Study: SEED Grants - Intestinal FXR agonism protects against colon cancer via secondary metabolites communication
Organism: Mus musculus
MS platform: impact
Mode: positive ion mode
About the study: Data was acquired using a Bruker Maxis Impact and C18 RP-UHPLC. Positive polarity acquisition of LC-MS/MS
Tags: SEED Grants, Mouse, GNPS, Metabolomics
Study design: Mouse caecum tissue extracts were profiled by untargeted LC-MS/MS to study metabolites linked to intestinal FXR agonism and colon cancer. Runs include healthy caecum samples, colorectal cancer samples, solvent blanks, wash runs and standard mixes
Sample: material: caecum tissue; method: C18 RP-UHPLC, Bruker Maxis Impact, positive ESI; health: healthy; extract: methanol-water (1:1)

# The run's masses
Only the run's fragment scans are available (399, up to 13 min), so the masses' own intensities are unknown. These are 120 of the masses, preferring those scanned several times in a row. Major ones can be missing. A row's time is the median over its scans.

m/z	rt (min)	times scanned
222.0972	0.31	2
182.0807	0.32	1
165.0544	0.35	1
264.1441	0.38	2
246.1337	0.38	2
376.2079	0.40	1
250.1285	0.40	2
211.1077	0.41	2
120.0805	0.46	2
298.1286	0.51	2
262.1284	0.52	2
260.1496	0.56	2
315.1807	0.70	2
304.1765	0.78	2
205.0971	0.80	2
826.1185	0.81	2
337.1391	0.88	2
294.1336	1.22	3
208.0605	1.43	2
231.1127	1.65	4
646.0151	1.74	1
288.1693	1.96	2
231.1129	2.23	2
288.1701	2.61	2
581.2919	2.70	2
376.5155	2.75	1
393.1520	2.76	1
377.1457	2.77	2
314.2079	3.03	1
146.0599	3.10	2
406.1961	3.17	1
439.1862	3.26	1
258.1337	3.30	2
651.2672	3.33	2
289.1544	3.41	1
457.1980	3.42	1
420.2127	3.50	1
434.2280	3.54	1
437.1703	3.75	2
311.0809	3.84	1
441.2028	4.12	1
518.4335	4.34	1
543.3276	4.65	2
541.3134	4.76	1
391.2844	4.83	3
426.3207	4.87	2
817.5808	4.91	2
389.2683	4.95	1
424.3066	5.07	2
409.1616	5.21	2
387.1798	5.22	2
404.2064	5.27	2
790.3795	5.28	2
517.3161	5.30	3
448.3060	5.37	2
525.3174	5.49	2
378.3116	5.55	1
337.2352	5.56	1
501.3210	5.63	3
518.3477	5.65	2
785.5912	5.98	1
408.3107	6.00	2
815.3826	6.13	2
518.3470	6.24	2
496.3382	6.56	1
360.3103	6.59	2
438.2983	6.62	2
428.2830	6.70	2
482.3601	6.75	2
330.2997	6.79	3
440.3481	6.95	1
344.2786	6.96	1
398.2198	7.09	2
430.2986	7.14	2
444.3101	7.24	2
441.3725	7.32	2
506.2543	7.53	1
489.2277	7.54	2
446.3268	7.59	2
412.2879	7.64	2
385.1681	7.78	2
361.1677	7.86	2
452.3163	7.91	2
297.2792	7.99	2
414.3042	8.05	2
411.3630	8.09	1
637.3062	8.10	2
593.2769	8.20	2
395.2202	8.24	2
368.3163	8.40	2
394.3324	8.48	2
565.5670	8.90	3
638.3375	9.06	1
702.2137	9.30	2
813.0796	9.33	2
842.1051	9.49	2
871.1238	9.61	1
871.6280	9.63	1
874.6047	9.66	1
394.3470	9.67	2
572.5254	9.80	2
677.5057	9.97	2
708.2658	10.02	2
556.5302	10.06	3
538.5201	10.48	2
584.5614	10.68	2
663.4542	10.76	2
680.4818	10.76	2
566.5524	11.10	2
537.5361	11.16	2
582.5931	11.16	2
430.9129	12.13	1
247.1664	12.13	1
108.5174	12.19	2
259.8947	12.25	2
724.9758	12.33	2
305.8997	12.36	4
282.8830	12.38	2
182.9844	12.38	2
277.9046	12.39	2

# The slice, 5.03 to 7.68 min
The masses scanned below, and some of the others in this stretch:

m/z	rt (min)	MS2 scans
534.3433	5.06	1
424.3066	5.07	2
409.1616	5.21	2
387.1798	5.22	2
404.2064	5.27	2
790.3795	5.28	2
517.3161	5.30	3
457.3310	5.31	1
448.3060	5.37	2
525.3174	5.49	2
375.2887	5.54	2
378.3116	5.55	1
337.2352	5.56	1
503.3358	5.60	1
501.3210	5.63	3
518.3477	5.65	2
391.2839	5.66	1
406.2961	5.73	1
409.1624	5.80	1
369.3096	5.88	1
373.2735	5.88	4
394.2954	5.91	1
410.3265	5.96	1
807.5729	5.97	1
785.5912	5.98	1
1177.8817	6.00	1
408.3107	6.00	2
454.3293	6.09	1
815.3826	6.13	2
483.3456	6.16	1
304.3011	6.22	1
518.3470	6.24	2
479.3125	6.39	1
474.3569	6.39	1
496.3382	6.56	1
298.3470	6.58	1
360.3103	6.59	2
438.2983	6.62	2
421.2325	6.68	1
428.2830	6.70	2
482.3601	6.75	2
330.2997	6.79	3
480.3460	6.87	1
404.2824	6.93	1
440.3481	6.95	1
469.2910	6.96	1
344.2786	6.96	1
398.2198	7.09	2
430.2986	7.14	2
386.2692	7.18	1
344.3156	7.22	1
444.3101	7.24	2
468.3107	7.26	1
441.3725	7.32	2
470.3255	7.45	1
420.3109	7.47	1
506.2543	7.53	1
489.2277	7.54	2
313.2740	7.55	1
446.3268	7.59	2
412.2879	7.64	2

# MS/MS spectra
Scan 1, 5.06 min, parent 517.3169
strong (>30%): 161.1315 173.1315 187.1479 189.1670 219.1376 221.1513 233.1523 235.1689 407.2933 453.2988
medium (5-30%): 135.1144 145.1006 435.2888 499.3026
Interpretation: Ion C30H45O7+, likely [M+H]+ of C30H44O7; structure open. Estimated probability 0.95.
Annotated peaks: 145.1006: C11H13+ | 161.1315: C12H17+ | 173.1315: C13H17+ | 187.1479: C14H19+ | 219.1376: C14H19O2+ | 233.1523: C15H21O2+ | 235.1689: C15H23O2+ | 407.2933: C28H39O2+ | 435.2888: C29H39O3+ | 453.2988: C29H41O4+ | 499.3026: C30H43O6+

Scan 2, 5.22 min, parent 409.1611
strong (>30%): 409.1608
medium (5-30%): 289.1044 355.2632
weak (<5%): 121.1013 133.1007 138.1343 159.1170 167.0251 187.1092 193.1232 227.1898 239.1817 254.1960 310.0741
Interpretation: Ion formula probably C22H26NaO6+.

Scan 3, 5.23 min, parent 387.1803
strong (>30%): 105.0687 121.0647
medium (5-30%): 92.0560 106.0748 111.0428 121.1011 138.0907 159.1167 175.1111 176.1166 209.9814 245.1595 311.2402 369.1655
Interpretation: Ion C22H27O6+, likely [M+H]+ of C22H26O6; structure open. Estimated probability 0.76. Likely class: Dioxanes.
Annotated peaks: 105.0687: C8H9+ | 121.0647: C8H9O+ | 121.1011: C9H13+ | 159.1167: C12H15+ | 175.1111: C12H15O+
Candidates for C22H26O6 [M+H]+, with the chance of each: Cc1ccc(C2OC3COC(c4ccc(C)cc4)OC3C(C(O)CO)O2)cc1: 0.42 | Cc1cccc(C2OC3COC(c4cccc(C)c4)OC3C(C(O)CO)O2)c1: 0.09 | Cc1ccc(C2OC3COC(c4ccccc4C)OC3C(C(O)CO)O2)cc1: 0.06 | Cc1ccccc1C1OC2COC(c3ccccc3C)OC2C(C(O)CO)O1: 0.05 | something else: 0.38

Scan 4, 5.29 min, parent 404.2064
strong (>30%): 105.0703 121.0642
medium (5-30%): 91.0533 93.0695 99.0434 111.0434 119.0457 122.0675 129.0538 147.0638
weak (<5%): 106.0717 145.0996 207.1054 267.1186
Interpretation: Elutes with scan 3, and the two masses fit one molecule, C22H26O6, as [M+H]+ there and [M+NH4]+ here. That would make the ion C22H30NO6+.
Annotated peaks: 91.0533: C7H7+ | 93.0695: C7H9+ | 99.0434: C5H7O2+ | 105.0703: C8H9+ | 111.0434: C6H7O2+ | 121.0642: C8H9O+ | 129.0538: C6H9O3+
Candidates for C22H26O6 [M+NH4]+, with the chance of each: Cc1ccc(C2OC3COC(c4ccc(C)cc4)OC3C(C(O)CO)O2)cc1: 0.47 | Cc1ccc(C2OCC(C(O)C(O)C3COC(c4ccc(C)cc4)O3)O2)cc1: 0.09 | Cc1ccccc1C1OC2COC(c3ccccc3C)OC2C(C(O)CO)O1: 0.04 | Cc1ccc(C2OCC(C3OC(c4ccc(C)cc4)OC3C(O)CO)O2)cc1: 0.03 | something else: 0.37

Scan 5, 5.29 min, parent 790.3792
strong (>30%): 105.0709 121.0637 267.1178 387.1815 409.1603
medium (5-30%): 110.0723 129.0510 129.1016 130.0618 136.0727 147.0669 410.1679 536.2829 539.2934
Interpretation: Elutes with scan 3, and together they fit one molecule, C22H26O6, as [M+H]+ there and [2M+NH4]+ here. So this ion is probably C44H56NO12+.
Annotated peaks: 121.0637: C8H9O+ | 147.0669: C9H9NO+• | 267.1178: C21H15+ | 410.1679: C31H22O+• | 536.2829: C28H42NO9+

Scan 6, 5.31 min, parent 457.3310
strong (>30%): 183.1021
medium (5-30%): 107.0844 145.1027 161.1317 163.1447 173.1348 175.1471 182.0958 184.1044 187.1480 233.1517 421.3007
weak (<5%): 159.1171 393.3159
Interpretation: Ion formula probably C29H45O4+. Estimated probability 0.54.
Annotated peaks: 107.0844: C8H11+ | 159.1171: C12H15+ | 161.1317: C12H17+ | 175.1471: C13H19+ | 183.1021: C10H15O3+ | 187.1480: C14H19+ | 393.3159: C28H41O+
Candidates for C29H44O4 [M+H]+, with the chance of each: 30-Norhederagenin, C=C1CCC2(C(=O)O)CCC3(C)C(=CCC4C5(C)CCC(O)C(C)(CO)C5CCC43C)C2C1: 0.32 | something else: 0.68

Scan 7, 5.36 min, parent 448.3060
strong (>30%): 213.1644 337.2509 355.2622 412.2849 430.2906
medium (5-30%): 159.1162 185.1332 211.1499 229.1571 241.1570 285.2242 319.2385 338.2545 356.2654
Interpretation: The ion is C26H42NO5+. Estimated probability 1.00.
Annotated peaks: 159.1162: C12H15+ | 213.1644: C16H21+ | 229.1571: C16H21O+ | 241.1570: C17H21O+ | 337.2509: C24H33O+ | 355.2622: C24H35O2+ | 412.2849: C26H38NO3+

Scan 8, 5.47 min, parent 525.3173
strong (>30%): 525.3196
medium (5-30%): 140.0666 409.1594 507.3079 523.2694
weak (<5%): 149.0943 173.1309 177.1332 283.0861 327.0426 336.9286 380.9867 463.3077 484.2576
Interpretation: Ion formula probably C30H46NaO6+. This scan alone may not settle the call.

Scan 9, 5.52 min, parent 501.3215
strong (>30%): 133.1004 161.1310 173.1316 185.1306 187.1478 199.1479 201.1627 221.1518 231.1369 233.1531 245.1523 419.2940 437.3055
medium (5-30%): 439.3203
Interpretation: The ion is C30H45O6+. Estimated probability 1.00.
Annotated peaks: 133.1004: C10H13+ | 173.1316: C13H17+ | 187.1478: C14H19+ | 199.1479: C15H19+ | 201.1627: C15H21+ | 231.1369: C15H19O2+ | 233.1531: C15H21O2+ | 245.1523: C16H21O2+ | 419.2940: C29H39O2+ | 437.3055: C29H41O3+ | 439.3203: C29H43O3+

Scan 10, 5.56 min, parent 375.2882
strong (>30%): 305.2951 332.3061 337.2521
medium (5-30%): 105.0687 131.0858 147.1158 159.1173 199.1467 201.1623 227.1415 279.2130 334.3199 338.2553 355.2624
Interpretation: Ion formula probably C24H39O3+. Much of the strong signal is not assigned to this ion.

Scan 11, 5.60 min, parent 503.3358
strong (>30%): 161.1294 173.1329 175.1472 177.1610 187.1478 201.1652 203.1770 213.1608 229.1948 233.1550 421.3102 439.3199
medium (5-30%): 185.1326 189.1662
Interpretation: The ion is C30H47O6+. This scan alone may not settle the call.

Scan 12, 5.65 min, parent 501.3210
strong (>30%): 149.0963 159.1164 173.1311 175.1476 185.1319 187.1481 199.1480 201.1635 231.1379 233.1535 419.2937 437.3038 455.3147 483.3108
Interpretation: The ion is C30H45O6+. Estimated probability 1.00.
Annotated peaks: 149.0963: C10H13O+ | 159.1164: C12H15+ | 175.1476: C13H19+ | 185.1319: C14H17+ | 187.1481: C14H19+ | 199.1480: C15H19+ | 201.1635: C15H21+ | 231.1379: C15H19O2+ | 233.1535: C15H21O2+ | 419.2937: C29H39O2+ | 437.3038: C29H41O3+ | 455.3147: C29H43O4+ | 483.3108: C30H43O5+

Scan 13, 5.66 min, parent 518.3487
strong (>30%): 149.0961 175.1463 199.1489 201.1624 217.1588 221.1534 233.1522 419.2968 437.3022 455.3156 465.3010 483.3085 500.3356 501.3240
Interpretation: The ion is C30H48NO6+. Estimated probability 0.99.
Annotated peaks: 149.0961: C10H13O+ | 201.1624: C15H21+ | 217.1588: C15H21O+ | 221.1534: C14H21O2+ | 233.1522: C15H21O2+ | 437.3022: C29H41O3+ | 455.3156: C29H43O4+ | 465.3010: C30H41O4+ | 483.3085: C30H43O5+ | 500.3356: C30H46NO5+

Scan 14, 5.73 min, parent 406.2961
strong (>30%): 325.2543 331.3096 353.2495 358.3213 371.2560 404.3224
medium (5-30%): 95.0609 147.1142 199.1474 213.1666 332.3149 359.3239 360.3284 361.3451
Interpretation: Ion formula probably C24H40NO4+. Much of the strong signal is not assigned to this ion.

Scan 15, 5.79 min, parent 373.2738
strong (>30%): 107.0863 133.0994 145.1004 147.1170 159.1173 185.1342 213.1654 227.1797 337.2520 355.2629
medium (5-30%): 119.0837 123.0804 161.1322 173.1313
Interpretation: The ion is C24H37O3+. Estimated probability 1.00. Likely class: Steroids and steroid derivatives.
Annotated peaks: 107.0863: C8H11+ | 123.0804: C8H11O+ | 145.1004: C11H13+ | 147.1170: C11H15+ | 159.1173: C12H15+ | 161.1322: C12H17+ | 173.1313: C13H17+ | 227.1797: C17H23+ | 337.2520: C24H33O+ | 355.2629: C24H35O2+

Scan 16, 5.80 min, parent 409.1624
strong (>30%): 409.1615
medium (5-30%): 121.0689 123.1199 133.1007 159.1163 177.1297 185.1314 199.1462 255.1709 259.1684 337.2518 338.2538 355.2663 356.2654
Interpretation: Ion formula probably C22H26NaO6+. This scan alone may not settle the call.

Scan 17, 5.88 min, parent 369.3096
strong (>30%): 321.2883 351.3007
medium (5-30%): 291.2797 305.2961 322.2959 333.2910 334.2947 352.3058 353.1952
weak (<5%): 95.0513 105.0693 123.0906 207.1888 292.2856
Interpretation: Ion C21H41N2O3+, likely [M+H]+ of C21H40N2O3; structure open. Estimated probability 0.80.
Annotated peaks: 123.0906: C7H11N2+ | 291.2797: C19H35N2+ | 305.2961: C20H37N2+ | 321.2883: C20H37N2O+ | 333.2910: C21H37N2O+ | 351.3007: C21H39N2O2+

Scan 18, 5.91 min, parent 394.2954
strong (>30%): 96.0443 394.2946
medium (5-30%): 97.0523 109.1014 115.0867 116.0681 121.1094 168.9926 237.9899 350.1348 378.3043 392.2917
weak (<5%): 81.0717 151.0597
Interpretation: Ion formula probably C23H40NO4+. Estimated probability 0.56.
Annotated peaks: 96.0443: C5H6NO+ | 109.1014: C8H13+

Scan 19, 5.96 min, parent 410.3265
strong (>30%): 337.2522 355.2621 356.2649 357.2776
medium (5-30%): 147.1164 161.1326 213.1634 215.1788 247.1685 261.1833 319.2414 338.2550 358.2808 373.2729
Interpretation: [M+NH4]+ of C24H40O4: Deoxycholic acid, CC(CCC(=O)O)C1CCC2C3CCC4CC(O)CCC4(C)C3CC(O)C12C, or an isomer much like it. Much of the strong signal is not assigned to this ion.

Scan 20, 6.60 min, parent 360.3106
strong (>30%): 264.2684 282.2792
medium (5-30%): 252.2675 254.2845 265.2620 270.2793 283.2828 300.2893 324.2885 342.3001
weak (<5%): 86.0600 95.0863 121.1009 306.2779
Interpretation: The ion is C20H42NO4+. Estimated probability 1.00.
Annotated peaks: 252.2675: C17H34N+ | 254.2845: C17H36N+ | 264.2684: C18H34N+ | 270.2793: C17H36NO+ | 282.2792: C18H36NO+ | 300.2893: C18H38NO2+ | 324.2885: C20H38NO2+ | 342.3001: C20H40NO3+

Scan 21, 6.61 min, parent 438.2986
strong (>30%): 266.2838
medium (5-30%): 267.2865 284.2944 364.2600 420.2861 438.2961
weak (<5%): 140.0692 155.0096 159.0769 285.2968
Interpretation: Ion C21H45NO6P+, likely [M+H]+ of C21H44NO6P; structure open. Estimated probability 0.98. Likely class: Glycerophospholipids.
Annotated peaks: 155.0096: C3H8O5P+ | 266.2838: C18H36N+ | 284.2944: C18H38NO+ | 364.2600: C18H39NO4P+ | 420.2861: C21H43NO5P+ | 438.2961: precursor

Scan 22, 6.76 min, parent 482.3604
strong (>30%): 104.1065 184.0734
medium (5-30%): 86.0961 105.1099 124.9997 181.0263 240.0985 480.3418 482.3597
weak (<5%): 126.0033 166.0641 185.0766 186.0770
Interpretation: Level 3: C24H52NO6P | [M+H]+ | LPC O-16:0 or isomer. Class: ether lysophosphatidylcholine.
Annotated peaks: 86.0961: C5H12N+ | 104.1065: C5H14NO+ | 124.9997: C2H6O4P+ | 184.0734: C5H15NO4P+ | 482.3597: precursor

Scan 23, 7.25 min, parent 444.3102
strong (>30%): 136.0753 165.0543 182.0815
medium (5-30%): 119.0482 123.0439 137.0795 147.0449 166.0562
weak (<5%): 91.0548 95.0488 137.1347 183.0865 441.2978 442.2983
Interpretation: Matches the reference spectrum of FA 18:2 amide of tyrosine: C27H41NO4, ion [M+H]+.
Annotated peaks: 91.0548: C7H7+ | 95.0488: C6H7O+ | 119.0482: C8H7O+ | 123.0439: C7H7O2+ | 136.0753: C8H10NO+ | 165.0543: C9H9O3+ | 182.0815: C9H12NO3+

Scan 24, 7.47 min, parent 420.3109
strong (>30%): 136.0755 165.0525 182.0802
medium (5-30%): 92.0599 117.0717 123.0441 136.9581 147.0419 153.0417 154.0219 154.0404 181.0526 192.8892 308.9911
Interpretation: Likely Tyr-C16:0, CCCCCCCCCCCCCCCC(=O)NC(Cc1ccc(O)cc1)C(=O)O or a close isomer (C25H41NO4, [M+H]+). Estimated probability 0.76. Likely class: Carboxylic acids and derivatives.
Annotated peaks: 123.0441: C7H7O2+ | 136.0755: C8H10NO+ | 153.0417: C7H7NO3+• | 182.0802: C9H12NO3+
Candidates for C25H41NO4 [M+H]+, with the chance of each: Tyr-C16:0, CCCCCCCCCCCCCCCC(=O)NC(Cc1ccc(O)cc1)C(=O)O: 0.37 | something else: 0.63

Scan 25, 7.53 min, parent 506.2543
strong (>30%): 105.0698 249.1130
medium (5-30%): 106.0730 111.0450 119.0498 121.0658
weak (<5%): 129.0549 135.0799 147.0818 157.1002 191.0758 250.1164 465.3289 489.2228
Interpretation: Tentatively Cc1ccc(C2OCC(C3OC(c4ccc(C)cc4)OC4COC(c5ccc(C)cc5)OC43)O2)cc1 or a related isomer (C30H32O6, [M+NH4]+). Estimated probability 0.51.
Annotated peaks: 105.0698: C8H9+ | 119.0498: C8H7O+ | 129.0549: C6H9O3+ | 249.1130: C14H17O4+
Candidates for C30H32O6 [M+NH4]+, with the chance of each: Cc1ccc(C2OCC(C3OC(c4ccc(C)cc4)OC4COC(c5ccc(C)cc5)OC43)O2)cc1: 0.19 | something else: 0.81

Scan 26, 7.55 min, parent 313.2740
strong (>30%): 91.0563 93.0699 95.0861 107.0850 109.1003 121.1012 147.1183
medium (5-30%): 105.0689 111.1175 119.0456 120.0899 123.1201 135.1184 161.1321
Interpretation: Ion formula probably C19H37O3+. Estimated probability 0.84.
Annotated peaks: 93.0699: C7H9+ | 95.0861: C7H11+ | 105.0689: C8H9+ | 107.0850: C8H11+ | 109.1003: C8H13+ | 111.1175: C8H15+ | 121.1012: C9H13+ | 161.1321: C12H17+

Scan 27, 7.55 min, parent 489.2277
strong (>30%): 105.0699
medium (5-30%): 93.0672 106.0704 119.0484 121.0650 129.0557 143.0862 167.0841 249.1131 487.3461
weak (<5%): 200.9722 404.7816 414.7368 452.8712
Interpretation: Elutes with scan 25, and together they fit one molecule, C30H32O6, as [M+NH4]+ there and [M+H]+ here. The ion is then C30H33O6+.
Annotated peaks: 105.0699: C8H9+ | 119.0484: C8H7O+ | 121.0650: C8H9O+ | 143.0862: C11H11+

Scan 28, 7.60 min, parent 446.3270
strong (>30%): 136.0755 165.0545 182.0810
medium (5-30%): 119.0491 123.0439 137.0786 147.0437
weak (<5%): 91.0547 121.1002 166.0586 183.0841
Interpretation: The ion is C27H44NO4+. Estimated probability 1.00. Likely class: Carboxylic acids and derivatives.
Annotated peaks: 91.0547: C7H7+ | 119.0491: C8H7O+ | 123.0439: C7H7O2+ | 136.0755: C8H10NO+ | 147.0437: C9H7O2+ | 165.0545: C9H9O3+ | 182.0810: C9H12NO3+

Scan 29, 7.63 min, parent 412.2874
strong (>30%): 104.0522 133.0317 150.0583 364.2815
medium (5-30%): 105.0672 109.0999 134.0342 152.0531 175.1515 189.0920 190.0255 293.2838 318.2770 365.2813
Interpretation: A weak lead: FA 18:2 amide of methionine, C23H41NO3S, [M+H]+. Estimated probability 0.57.
Annotated peaks: 104.0522: C4H10NS+ | 133.0317: C5H9O2S+ | 150.0583: C5H12NO2S+ | 152.0531: C8H10NS+ | 175.1515: C10H23S+ | 293.2838: C20H37O+ | 318.2770: C21H36NO+

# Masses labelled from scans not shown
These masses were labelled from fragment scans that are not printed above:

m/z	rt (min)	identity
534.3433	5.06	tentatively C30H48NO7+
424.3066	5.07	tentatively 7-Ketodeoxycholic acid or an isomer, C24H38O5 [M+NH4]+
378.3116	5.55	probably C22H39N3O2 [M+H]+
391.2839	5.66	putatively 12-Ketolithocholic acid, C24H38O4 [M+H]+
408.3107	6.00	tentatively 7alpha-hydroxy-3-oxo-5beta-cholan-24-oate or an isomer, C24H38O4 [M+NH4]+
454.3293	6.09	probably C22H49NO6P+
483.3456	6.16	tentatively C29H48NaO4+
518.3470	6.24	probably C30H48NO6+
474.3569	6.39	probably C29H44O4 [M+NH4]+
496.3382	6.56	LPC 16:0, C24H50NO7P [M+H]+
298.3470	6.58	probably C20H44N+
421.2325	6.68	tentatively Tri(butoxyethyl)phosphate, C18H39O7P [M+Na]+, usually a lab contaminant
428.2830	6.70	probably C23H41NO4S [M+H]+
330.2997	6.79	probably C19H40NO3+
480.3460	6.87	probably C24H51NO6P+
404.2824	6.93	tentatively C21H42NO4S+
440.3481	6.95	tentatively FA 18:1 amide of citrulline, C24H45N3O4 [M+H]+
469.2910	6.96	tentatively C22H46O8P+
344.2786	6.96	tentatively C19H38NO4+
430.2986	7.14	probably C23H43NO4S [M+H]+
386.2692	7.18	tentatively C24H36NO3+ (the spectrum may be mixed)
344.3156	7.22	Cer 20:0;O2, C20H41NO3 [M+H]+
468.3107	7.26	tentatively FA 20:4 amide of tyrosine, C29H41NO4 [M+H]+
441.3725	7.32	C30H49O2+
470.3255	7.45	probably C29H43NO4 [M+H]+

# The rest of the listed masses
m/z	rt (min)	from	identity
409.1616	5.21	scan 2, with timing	probably [M+Na]+ of the molecule that gives 387.1798 (C22H26O6)
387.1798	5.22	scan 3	probably C22H26O6 [M+H]+
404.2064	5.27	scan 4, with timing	probably [M+NH4]+ of the molecule that gives 387.1798 (C22H26O6)
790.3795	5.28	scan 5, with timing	probably [2M+NH4]+ of the molecule that gives 387.1798 (C22H26O6)
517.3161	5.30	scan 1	probably C30H44O7 [M+H]+
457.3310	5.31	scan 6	tentatively C29H45O4+
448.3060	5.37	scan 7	C26H42NO5+
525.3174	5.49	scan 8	tentatively C30H46NaO6+
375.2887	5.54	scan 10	tentatively C24H39O3+ (the spectrum may be mixed)
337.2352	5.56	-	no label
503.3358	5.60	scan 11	probably C30H47O6+
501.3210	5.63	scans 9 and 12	C30H45O6+
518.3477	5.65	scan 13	C30H48NO6+
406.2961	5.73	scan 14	tentatively C24H40NO4+ (the spectrum may be mixed)
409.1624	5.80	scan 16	tentatively C22H26NaO6+
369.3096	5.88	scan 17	probably C21H40N2O3 [M+H]+
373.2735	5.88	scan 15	C24H37O3+
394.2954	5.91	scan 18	tentatively C23H40NO4+
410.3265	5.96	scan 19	likely Deoxycholic acid or an isomer, C24H40O4 [M+NH4]+ (the spectrum may be mixed)
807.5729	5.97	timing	probably [2M+Na]+ of the molecule that gives 410.3265 (likely Deoxycholic acid or an isomer)
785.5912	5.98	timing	probably [2M+H]+ of the molecule that gives 410.3265 (likely Deoxycholic acid or an isomer)
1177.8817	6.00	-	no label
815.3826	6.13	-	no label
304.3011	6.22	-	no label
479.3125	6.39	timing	probably [M+Na]+ of the molecule that gives 474.3569 (C29H44O4)
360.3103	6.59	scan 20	C20H42NO4+
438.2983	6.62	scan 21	probably C21H44NO6P [M+H]+
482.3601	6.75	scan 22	tentatively LPC O-16:0 or an isomer, C24H52NO6P [M+H]+
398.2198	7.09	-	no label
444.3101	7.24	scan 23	putatively FA 18:2 amide of tyrosine, C27H41NO4 [M+H]+
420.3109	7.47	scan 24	likely Tyr-C16:0 or an isomer, C25H41NO4 [M+H]+
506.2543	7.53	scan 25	tentatively Cc1ccc(C2OCC(C3OC(c4ccc(C)cc4)OC4COC(c5ccc(C)cc5)OC43)O2)cc1 or an isomer, C30H32O6 [M+NH4]+, usually a lab contaminant
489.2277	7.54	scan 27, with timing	probably [M+H]+ of the molecule that gives 506.2543 (C30H32O6), usually a lab contaminant
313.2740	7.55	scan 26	tentatively C19H37O3+
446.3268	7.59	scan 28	C27H44NO4+
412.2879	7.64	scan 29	tentatively FA 18:2 amide of methionine, C23H41NO3S [M+H]+

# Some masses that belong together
- At 5.22 min, 4 masses probably come from one molecule, C22H26O6: 387.1798 [M+H]+, 409.1616 [M+Na]+, 404.2064 [M+NH4]+ and 790.3795 [2M+NH4]+.
- At 5.96 min, 3 masses probably come from one molecule, likely Deoxycholic acid or an isomer (C24H40O4): 410.3265 [M+NH4]+, 785.5912 [2M+H]+ and 807.5729 [2M+Na]+.
- At 6.39 min, 2 masses probably come from one molecule, C29H44O4: 474.3569 [M+NH4]+ and 479.3125 [M+Na]+.
- At 7.53 min, 2 masses probably come from one molecule, tentatively Cc1ccc(C2OCC(C3OC(c4ccc(C)cc4)OC4COC(c5ccc(C)cc5)OC43)O2)cc1 or an isomer (C30H32O6), usually a lab contaminant: 506.2543 [M+NH4]+ and 489.2277 [M+H]+.